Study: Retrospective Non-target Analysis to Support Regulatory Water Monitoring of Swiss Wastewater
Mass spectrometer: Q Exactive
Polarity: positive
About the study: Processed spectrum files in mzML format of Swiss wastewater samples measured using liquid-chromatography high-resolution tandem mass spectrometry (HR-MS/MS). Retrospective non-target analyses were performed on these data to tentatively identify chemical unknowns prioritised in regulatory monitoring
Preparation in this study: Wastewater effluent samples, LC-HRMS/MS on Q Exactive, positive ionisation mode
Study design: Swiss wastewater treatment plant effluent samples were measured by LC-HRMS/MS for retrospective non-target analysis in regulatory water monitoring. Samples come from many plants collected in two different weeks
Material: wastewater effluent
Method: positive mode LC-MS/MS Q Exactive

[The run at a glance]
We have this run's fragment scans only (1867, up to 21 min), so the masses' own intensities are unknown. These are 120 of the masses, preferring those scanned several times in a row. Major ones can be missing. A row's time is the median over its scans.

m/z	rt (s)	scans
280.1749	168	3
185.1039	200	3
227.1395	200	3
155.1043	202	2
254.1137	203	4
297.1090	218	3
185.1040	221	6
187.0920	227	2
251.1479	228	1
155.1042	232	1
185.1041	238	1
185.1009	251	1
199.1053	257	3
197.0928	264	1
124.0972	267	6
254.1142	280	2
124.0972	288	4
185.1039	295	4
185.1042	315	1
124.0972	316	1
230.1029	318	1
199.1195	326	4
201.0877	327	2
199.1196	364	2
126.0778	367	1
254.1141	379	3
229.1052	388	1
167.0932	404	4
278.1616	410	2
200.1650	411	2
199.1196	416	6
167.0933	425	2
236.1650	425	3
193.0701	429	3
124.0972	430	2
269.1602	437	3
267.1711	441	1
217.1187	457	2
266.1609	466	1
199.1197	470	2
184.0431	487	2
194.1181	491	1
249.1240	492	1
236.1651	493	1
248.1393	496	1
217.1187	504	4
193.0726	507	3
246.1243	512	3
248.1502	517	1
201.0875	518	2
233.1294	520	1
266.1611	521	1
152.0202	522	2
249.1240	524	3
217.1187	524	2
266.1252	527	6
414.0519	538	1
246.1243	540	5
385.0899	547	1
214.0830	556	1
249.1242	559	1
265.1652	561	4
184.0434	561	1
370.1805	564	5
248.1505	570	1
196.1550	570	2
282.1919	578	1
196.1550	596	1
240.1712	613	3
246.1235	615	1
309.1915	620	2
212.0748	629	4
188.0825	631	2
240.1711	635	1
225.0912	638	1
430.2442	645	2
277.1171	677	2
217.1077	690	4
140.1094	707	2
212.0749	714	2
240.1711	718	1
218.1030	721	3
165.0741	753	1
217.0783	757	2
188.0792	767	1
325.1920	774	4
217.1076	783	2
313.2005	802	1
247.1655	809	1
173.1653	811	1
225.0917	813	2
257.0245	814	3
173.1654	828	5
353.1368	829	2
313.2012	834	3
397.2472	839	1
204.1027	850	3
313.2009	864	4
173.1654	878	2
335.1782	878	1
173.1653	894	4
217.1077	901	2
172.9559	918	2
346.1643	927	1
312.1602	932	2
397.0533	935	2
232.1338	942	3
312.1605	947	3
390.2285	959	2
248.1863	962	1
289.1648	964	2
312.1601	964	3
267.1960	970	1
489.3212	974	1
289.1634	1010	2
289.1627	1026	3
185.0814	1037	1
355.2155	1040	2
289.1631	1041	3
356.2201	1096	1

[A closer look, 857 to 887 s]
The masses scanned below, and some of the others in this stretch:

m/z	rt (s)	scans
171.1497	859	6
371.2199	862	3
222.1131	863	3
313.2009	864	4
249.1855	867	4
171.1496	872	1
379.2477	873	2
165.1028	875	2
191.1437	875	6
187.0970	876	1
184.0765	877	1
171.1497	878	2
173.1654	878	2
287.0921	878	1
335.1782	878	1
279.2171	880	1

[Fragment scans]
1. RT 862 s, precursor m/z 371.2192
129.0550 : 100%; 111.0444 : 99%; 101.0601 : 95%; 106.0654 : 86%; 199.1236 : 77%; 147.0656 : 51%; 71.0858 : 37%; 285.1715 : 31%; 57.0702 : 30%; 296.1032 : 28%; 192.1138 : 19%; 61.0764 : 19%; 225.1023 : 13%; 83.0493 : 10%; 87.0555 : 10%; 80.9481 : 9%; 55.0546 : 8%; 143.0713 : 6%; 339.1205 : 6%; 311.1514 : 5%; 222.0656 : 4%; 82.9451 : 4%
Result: Ion formula probably C19H27N6O2+.
Assigned peaks:
- m/z 55.0546 C4H7+
- m/z 57.0702 C4H9+
- m/z 61.0764 C2H9N2+
- m/z 71.0858 C5H11+
- m/z 83.0493 C5H7O+
- m/z 87.0555 C3H7N2O+
- m/z 101.0601 C5H9O2+
- m/z 106.0654 C7H8N+
- m/z 111.0444 C6H7O2+
- m/z 192.1138 C10H14N3O+ (loss of C9H13N3O)
- m/z 199.1236 C13H15N2+ (loss of C6H12N4O2)
- m/z 225.1023 C14H13N2O+ (loss of C5H14N4O)
- m/z 285.1715 C16H21N4O+ (loss of C3H6N2O)
- m/z 311.1514 C17H19N4O2+ (loss of C2H8N2)

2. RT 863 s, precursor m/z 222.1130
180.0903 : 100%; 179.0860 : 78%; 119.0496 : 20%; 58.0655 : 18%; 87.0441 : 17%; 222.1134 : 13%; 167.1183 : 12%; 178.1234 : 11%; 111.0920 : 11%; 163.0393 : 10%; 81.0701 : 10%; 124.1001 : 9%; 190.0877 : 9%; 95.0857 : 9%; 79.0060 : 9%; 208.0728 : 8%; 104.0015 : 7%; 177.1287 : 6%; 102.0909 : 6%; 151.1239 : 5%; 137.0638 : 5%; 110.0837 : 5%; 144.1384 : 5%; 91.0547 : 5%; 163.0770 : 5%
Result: Ion formula probably C12H16NO3+.

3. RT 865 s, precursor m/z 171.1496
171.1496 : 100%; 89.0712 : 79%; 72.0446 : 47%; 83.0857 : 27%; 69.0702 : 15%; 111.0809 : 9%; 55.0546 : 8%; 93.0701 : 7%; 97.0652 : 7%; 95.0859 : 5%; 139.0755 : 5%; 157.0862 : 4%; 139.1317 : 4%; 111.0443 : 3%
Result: Tentatively 3-Cyclohexyl-1,1-dimethylurea, CN(C)C(=O)NC1CCCCC1 (C9H18N2O, [M+H]+).
Assigned peaks:
- m/z 55.0546 C4H7+ (loss of C5H12N2O)
- m/z 69.0702 C5H9+ (loss of C4H10N2O)
- m/z 72.0446 C3H6NO+ (loss of C6H13N)
- m/z 83.0857 C6H11+ (loss of C3H8N2O)
- m/z 89.0712 C3H9N2O+ (loss of C6H10)
- m/z 93.0701 C7H9+
- m/z 95.0859 C7H11+ (loss of C2H8N2O)
- m/z 97.0652 C6H9O+ (loss of C3H10N2)
- m/z 111.0809 C7H11O+ (loss of C2H8N2)
- m/z 171.1496 C9H19N2O+ (precursor)
Ranked candidates for C9H18N2O [M+H]+:
- 3-Cyclohexyl-1,1-dimethylurea, CN(C)C(=O)NC1CCCCC1: 0.60
- none of these: 0.40

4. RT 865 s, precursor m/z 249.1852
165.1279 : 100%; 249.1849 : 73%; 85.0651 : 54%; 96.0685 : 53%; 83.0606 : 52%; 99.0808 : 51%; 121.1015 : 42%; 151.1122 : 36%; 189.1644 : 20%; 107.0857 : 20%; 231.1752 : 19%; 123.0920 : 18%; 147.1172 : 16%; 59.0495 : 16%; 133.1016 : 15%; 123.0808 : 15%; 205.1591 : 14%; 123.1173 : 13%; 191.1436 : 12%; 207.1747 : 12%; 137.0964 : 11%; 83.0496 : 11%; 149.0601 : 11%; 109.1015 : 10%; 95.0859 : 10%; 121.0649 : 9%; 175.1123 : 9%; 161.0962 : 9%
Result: Likely formula C16H24O2 ([M+H]+, ion C16H25O2+).
Assigned peaks:
- m/z 59.0495 C3H7O+ (loss of C13H18O)
- m/z 83.0496 C5H7O+ (loss of C11H18O)
- m/z 85.0651 C5H9O+ (loss of C11H16O)
- m/z 95.0859 C7H11+ (loss of C9H14O2)
- m/z 99.0808 C6H11O+ (loss of C10H14O)
- m/z 107.0857 C8H11+ (loss of C8H14O2)
- m/z 109.1015 C8H13+ (loss of C8H12O2)
- m/z 121.0649 C8H9O+ (loss of C8H16O)
- m/z 121.1015 C9H13+ (loss of C7H12O2)
- m/z 123.0808 C8H11O+ (loss of C8H14O)
- m/z 123.1173 C9H15+ (loss of C7H10O2)
- m/z 133.1016 C10H13+ (loss of C6H12O2)
- m/z 137.0964 C9H13O+ (loss of C7H12O)
- m/z 147.1172 C11H15+ (loss of C5H10O2)
- m/z 149.0601 C9H9O2+ (loss of C7H16)
- m/z 151.1122 C10H15O+ (loss of C6H10O)
- m/z 161.0962 C11H13O+ (loss of C5H12O)
- m/z 165.1279 C11H17O+ (loss of C5H8O)
- m/z 175.1123 C12H15O+ (loss of C4H10O)
- m/z 189.1644 C14H21+ (loss of C2H4O2)
- m/z 191.1436 C13H19O+ (loss of C3H6O)
- m/z 205.1591 C14H21O+ (loss of C2H4O)
- m/z 207.1747 C14H23O+ (loss of C2H2O)
- m/z 231.1752 C16H23O+ (loss of H2O)
- m/z 249.1849 C16H25O2+ (precursor)

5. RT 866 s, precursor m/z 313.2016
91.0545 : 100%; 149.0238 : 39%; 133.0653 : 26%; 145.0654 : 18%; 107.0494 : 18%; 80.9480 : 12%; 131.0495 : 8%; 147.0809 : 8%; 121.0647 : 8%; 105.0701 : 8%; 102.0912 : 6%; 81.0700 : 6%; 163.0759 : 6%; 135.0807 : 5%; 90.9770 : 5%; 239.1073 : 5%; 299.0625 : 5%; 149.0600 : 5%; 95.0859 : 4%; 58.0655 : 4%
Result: Ion formula probably C17H29O5+. The call may need more than this one scan.
Assigned peaks:
- m/z 81.0700 C6H9+
- m/z 91.0545 C7H7+
- m/z 95.0859 C7H11+
- m/z 105.0701 C8H9+
- m/z 107.0494 C7H7O+
- m/z 121.0647 C8H9O+ (loss of C9H20O4)
- m/z 131.0495 C9H7O+
- m/z 133.0653 C9H9O+
- m/z 135.0807 C9H11O+ (loss of C8H18O4)
- m/z 145.0654 C10H9O+
- m/z 147.0809 C10H11O+
- m/z 149.0238 C8H5O3+
- m/z 149.0600 C9H9O2+
- m/z 163.0759 C10H11O2+

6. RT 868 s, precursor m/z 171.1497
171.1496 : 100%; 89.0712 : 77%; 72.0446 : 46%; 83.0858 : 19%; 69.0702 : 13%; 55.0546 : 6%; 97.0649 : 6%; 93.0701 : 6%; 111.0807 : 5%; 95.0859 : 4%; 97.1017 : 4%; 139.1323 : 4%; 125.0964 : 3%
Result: Tentatively 3-Cyclohexyl-1,1-dimethylurea, CN(C)C(=O)NC1CCCCC1 (C9H18N2O, [M+H]+).
Assigned peaks:
- m/z 55.0546 C4H7+ (loss of C5H12N2O)
- m/z 69.0702 C5H9+ (loss of C4H10N2O)
- m/z 72.0446 C3H6NO+ (loss of C6H13N)
- m/z 83.0858 C6H11+ (loss of C3H8N2O)
- m/z 89.0712 C3H9N2O+ (loss of C6H10)
- m/z 93.0701 C7H9+
- m/z 95.0859 C7H11+ (loss of C2H8N2O)
- m/z 97.0649 C6H9O+ (loss of C3H10N2)
- m/z 97.1017 C7H13+ (loss of C2H6N2O)
- m/z 111.0807 C7H11O+ (loss of C2H8N2)
- m/z 125.0964 C8H13O+ (loss of CH6N2)
- m/z 171.1496 C9H19N2O+ (precursor)
Ranked candidates for C9H18N2O [M+H]+:
- 3-Cyclohexyl-1,1-dimethylurea, CN(C)C(=O)NC1CCCCC1: 0.60
- none of these: 0.40

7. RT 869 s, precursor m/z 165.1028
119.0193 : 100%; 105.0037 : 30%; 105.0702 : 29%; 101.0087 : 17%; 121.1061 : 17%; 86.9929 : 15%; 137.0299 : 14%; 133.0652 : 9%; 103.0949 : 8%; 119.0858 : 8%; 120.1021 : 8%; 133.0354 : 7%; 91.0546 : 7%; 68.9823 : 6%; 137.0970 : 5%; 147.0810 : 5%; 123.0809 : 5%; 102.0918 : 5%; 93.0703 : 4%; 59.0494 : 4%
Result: Ion formula probably C9H13N2O+. The call may need more than this one scan.

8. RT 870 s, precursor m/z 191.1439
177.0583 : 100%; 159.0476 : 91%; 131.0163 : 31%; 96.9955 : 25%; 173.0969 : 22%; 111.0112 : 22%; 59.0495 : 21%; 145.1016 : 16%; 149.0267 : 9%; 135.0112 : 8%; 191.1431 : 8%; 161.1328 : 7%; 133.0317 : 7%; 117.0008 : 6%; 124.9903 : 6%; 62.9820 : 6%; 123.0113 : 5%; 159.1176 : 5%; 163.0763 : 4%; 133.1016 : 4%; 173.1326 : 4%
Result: Ion formula probably C13H19O+. Some main peaks are unassigned, so the spectrum may be mixed.

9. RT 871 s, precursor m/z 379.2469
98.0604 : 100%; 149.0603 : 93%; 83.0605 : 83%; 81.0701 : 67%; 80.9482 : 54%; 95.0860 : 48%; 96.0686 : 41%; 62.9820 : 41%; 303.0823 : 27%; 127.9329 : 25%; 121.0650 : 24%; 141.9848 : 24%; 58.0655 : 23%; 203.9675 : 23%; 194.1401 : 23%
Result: Low-mass fragments fit 121.0650 C8H9O+, 98.0604 C5H8NO+, 95.0860 C7H11+, 83.0605 C4H7N2+, 81.0701 C6H9+, 58.0655 C3H8N+.

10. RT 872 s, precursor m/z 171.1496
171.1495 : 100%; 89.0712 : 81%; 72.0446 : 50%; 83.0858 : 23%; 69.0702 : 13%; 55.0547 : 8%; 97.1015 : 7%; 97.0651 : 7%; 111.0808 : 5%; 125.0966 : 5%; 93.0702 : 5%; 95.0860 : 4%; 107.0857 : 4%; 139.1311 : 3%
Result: Tentatively 3-Cyclohexyl-1,1-dimethylurea, CN(C)C(=O)NC1CCCCC1 (C9H18N2O, [M+H]+).
Assigned peaks:
- m/z 55.0547 C4H7+ (loss of C5H12N2O)
- m/z 69.0702 C5H9+ (loss of C4H10N2O)
- m/z 72.0446 C3H6NO+ (loss of C6H13N)
- m/z 83.0858 C6H11+ (loss of C3H8N2O)
- m/z 89.0712 C3H9N2O+ (loss of C6H10)
- m/z 93.0702 C7H9+
- m/z 95.0860 C7H11+ (loss of C2H8N2O)
- m/z 97.0651 C6H9O+ (loss of C3H10N2)
- m/z 97.1015 C7H13+ (loss of C2H6N2O)
- m/z 107.0857 C8H11+
- m/z 111.0808 C7H11O+ (loss of C2H8N2)
- m/z 125.0966 C8H13O+ (loss of CH6N2)
- m/z 171.1495 C9H19N2O+ (precursor)
Ranked candidates for C9H18N2O [M+H]+:
- 3-Cyclohexyl-1,1-dimethylurea, CN(C)C(=O)NC1CCCCC1: 0.60
- none of these: 0.40

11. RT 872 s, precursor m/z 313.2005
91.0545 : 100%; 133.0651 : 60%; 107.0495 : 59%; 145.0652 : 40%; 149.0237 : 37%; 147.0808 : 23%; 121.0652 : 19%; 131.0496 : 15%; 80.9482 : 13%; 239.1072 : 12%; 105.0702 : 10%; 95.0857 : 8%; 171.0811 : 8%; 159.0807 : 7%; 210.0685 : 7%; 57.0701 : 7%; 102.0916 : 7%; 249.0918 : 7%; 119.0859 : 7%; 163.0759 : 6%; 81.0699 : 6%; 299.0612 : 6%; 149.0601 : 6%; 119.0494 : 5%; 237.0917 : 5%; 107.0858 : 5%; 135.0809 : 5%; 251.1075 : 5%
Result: Low-mass fragments fit 121.0652 C8H9O+, 119.0859 C9H11+, 107.0495 C7H7O+, 105.0702 C8H9+, 102.0916 C5H12NO+, 95.0857 C7H11+, 91.0545 C7H7+, 81.0699 C6H9+, 57.0701 C4H9+. Commonly read as 91.0545 (benzyl or tropylium), though other structures fit.

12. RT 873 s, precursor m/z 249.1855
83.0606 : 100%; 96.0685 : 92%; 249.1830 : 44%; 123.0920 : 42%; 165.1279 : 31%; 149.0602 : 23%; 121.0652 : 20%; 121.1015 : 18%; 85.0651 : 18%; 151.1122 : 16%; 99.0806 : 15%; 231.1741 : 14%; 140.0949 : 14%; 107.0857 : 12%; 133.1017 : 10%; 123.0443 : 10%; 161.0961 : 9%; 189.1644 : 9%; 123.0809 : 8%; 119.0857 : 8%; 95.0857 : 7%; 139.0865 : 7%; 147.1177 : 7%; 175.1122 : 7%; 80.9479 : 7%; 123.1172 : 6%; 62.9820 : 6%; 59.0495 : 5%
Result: Likely formula C16H24O2 ([M+H]+, ion C16H25O2+).

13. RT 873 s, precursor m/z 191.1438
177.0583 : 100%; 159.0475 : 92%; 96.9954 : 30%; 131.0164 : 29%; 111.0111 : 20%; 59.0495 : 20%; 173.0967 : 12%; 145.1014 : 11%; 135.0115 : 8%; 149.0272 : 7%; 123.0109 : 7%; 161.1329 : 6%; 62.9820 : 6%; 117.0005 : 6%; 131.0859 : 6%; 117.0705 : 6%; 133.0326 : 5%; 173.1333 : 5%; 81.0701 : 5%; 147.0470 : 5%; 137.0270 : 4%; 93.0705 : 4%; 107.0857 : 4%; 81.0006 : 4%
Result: Ion formula probably C13H19O+. Some main peaks are unassigned, so the spectrum may be mixed.

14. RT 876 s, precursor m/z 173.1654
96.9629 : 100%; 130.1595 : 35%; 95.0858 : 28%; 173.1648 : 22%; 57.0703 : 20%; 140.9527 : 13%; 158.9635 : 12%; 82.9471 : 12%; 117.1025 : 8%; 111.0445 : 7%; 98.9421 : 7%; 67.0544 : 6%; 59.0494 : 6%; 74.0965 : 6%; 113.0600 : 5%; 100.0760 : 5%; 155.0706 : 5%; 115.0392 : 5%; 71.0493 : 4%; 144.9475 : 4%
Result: Likely formula C9H20N2O ([M+H]+, ion C9H21N2O+).

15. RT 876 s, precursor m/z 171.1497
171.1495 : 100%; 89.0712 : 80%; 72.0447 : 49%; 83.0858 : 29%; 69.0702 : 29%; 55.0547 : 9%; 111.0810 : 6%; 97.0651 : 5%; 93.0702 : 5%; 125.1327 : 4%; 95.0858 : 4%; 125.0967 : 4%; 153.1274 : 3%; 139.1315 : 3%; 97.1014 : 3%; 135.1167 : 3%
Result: Tentatively 3-Cyclohexyl-1,1-dimethylurea, CN(C)C(=O)NC1CCCCC1 (C9H18N2O, [M+H]+).
Assigned peaks:
- m/z 55.0547 C4H7+ (loss of C5H12N2O)
- m/z 69.0702 C5H9+ (loss of C4H10N2O)
- m/z 72.0447 C3H6NO+ (loss of C6H13N)
- m/z 83.0858 C6H11+ (loss of C3H8N2O)
- m/z 89.0712 C3H9N2O+ (loss of C6H10)
- m/z 93.0702 C7H9+
- m/z 95.0858 C7H11+ (loss of C2H8N2O)
- m/z 97.0651 C6H9O+ (loss of C3H10N2)
- m/z 97.1014 C7H13+ (loss of C2H6N2O)
- m/z 111.0810 C7H11O+ (loss of C2H8N2)
- m/z 125.0967 C8H13O+ (loss of CH6N2)
- m/z 171.1495 C9H19N2O+ (precursor)
Ranked candidates for C9H18N2O [M+H]+:
- 3-Cyclohexyl-1,1-dimethylurea, CN(C)C(=O)NC1CCCCC1: 0.60
- none of these: 0.40

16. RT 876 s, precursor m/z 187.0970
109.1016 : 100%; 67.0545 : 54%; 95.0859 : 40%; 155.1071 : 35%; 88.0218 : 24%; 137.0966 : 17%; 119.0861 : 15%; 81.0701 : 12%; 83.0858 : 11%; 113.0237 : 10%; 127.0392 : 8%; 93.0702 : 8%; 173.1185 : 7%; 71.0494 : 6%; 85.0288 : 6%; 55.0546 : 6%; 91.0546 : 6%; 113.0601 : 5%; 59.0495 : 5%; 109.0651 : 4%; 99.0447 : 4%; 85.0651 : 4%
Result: Likely formula C9H14O4 ([M+H]+, ion C9H15O4+).
Assigned peaks:
- m/z 55.0546 C4H7+ (loss of C5H8O4)
- m/z 59.0495 C3H7O+ (loss of C6H8O3)
- m/z 67.0545 C5H7+ (loss of C4H8O4)
- m/z 71.0494 C4H7O+ (loss of C5H8O3)
- m/z 81.0701 C6H9+ (loss of C3H6O4)
- m/z 83.0858 C6H11+ (loss of C3H4O4)
- m/z 85.0288 C4H5O2+ (loss of C5H10O2)
- m/z 85.0651 C5H9O+ (loss of C4H6O3)
- m/z 91.0546 C7H7+
- m/z 93.0702 C7H9+ (loss of C2H6O4)
- m/z 95.0859 C7H11+ (loss of C2H4O4)
- m/z 99.0447 C5H7O2+ (loss of C4H8O2)
- m/z 109.0651 C7H9O+ (loss of C2H6O3)
- m/z 109.1016 C8H13+ (loss of CH2O4)
- m/z 113.0237 C5H5O3+ (loss of C4H10O)
- m/z 113.0601 C6H9O2+ (loss of C3H6O2)
- m/z 127.0392 C6H7O3+ (loss of C3H8O)

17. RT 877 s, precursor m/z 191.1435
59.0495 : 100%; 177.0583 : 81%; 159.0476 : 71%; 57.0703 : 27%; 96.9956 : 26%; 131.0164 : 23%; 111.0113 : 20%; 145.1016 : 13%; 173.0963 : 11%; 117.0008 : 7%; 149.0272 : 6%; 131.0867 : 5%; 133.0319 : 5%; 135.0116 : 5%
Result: Ion formula probably C13H19O+. Some main peaks are unassigned, so the spectrum may be mixed.

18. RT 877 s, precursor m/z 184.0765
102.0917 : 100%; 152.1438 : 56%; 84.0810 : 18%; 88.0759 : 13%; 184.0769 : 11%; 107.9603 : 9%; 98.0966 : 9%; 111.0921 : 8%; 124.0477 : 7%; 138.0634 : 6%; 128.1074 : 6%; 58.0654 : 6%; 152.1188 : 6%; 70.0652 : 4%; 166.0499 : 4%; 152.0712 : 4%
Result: Low-mass fragments fit 111.0921 C6H11N2+, 88.0759 C4H10NO+, 58.0654 C3H8N+.

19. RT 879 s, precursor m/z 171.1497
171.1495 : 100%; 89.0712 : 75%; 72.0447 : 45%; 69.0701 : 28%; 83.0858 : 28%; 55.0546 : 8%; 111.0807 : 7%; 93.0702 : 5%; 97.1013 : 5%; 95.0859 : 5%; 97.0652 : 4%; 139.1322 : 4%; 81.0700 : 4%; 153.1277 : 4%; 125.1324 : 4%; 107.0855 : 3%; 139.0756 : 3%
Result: Tentatively 3-Cyclohexyl-1,1-dimethylurea, CN(C)C(=O)NC1CCCCC1 (C9H18N2O, [M+H]+).
Assigned peaks:
- m/z 55.0546 C4H7+ (loss of C5H12N2O)
- m/z 69.0701 C5H9+ (loss of C4H10N2O)
- m/z 72.0447 C3H6NO+ (loss of C6H13N)
- m/z 81.0700 C6H9+ (loss of C3H10N2O)
- m/z 83.0858 C6H11+ (loss of C3H8N2O)
- m/z 89.0712 C3H9N2O+ (loss of C6H10)
- m/z 93.0702 C7H9+
- m/z 95.0859 C7H11+ (loss of C2H8N2O)
- m/z 97.0652 C6H9O+ (loss of C3H10N2)
- m/z 97.1013 C7H13+ (loss of C2H6N2O)
- m/z 107.0855 C8H11+
- m/z 111.0807 C7H11O+ (loss of C2H8N2)
- m/z 171.1495 C9H19N2O+ (precursor)
Ranked candidates for C9H18N2O [M+H]+:
- 3-Cyclohexyl-1,1-dimethylurea, CN(C)C(=O)NC1CCCCC1: 0.60
- none of these: 0.40

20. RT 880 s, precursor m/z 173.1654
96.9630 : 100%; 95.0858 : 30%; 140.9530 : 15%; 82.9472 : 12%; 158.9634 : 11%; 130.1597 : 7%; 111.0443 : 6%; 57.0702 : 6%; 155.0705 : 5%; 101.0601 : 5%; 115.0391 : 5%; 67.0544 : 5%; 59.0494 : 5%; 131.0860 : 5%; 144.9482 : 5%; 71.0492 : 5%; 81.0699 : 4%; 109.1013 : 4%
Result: Likely formula C9H20N2O ([M+H]+, ion C9H21N2O+).

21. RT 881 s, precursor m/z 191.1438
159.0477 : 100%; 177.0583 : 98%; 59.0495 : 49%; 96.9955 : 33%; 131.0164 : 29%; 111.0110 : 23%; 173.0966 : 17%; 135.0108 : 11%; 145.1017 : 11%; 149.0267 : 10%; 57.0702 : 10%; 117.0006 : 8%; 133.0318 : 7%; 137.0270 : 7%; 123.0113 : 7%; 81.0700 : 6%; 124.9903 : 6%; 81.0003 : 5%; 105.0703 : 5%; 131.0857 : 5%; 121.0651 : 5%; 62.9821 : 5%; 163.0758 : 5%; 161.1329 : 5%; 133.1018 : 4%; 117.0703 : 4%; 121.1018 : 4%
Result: Ion formula probably C13H19O+. Some main peaks are unassigned, so the spectrum may be mixed.

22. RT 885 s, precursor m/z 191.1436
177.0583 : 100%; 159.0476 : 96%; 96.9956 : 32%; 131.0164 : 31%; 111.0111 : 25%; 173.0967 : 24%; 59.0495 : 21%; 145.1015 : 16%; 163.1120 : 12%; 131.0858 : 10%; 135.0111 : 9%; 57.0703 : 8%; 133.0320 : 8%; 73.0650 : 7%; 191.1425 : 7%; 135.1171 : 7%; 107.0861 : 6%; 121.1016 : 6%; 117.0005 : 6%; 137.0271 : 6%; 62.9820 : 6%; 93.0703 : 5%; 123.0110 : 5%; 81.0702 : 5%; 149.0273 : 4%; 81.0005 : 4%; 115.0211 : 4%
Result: Ion formula probably C13H19O+. Some main peaks are unassigned, so the spectrum may be mixed.

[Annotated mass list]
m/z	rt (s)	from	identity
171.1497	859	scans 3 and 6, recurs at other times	tentatively 3-Cyclohexyl-1,1-dimethylurea, C9H18N2O [M+H]+ (perhaps background, or a peak's tail)
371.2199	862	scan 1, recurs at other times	tentatively C19H27N6O2+ (perhaps background, or a peak's tail)
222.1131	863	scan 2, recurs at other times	tentatively C12H16NO3+ (perhaps background, or a peak's tail)
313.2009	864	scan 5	tentatively C17H29O5+
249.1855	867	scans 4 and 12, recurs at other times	probably C16H24O2 [M+H]+ (perhaps background, or a peak's tail)
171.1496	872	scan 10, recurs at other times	tentatively 3-Cyclohexyl-1,1-dimethylurea, C9H18N2O [M+H]+ (perhaps background, or a peak's tail)
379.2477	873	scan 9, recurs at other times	no label (perhaps background, or a peak's tail)
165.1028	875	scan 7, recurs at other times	tentatively C9H13N2O+ (perhaps background, or a peak's tail)
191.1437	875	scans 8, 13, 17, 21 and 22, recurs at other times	tentatively C13H19O+ (the spectrum may be mixed) (perhaps background, or a peak's tail)
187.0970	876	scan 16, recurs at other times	probably C9H14O4 [M+H]+ (perhaps background, or a peak's tail)
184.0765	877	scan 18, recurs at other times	no label (perhaps background, or a peak's tail)
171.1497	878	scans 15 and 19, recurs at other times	tentatively 3-Cyclohexyl-1,1-dimethylurea, C9H18N2O [M+H]+ (perhaps background, or a peak's tail)
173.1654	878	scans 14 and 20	probably C9H20N2O [M+H]+
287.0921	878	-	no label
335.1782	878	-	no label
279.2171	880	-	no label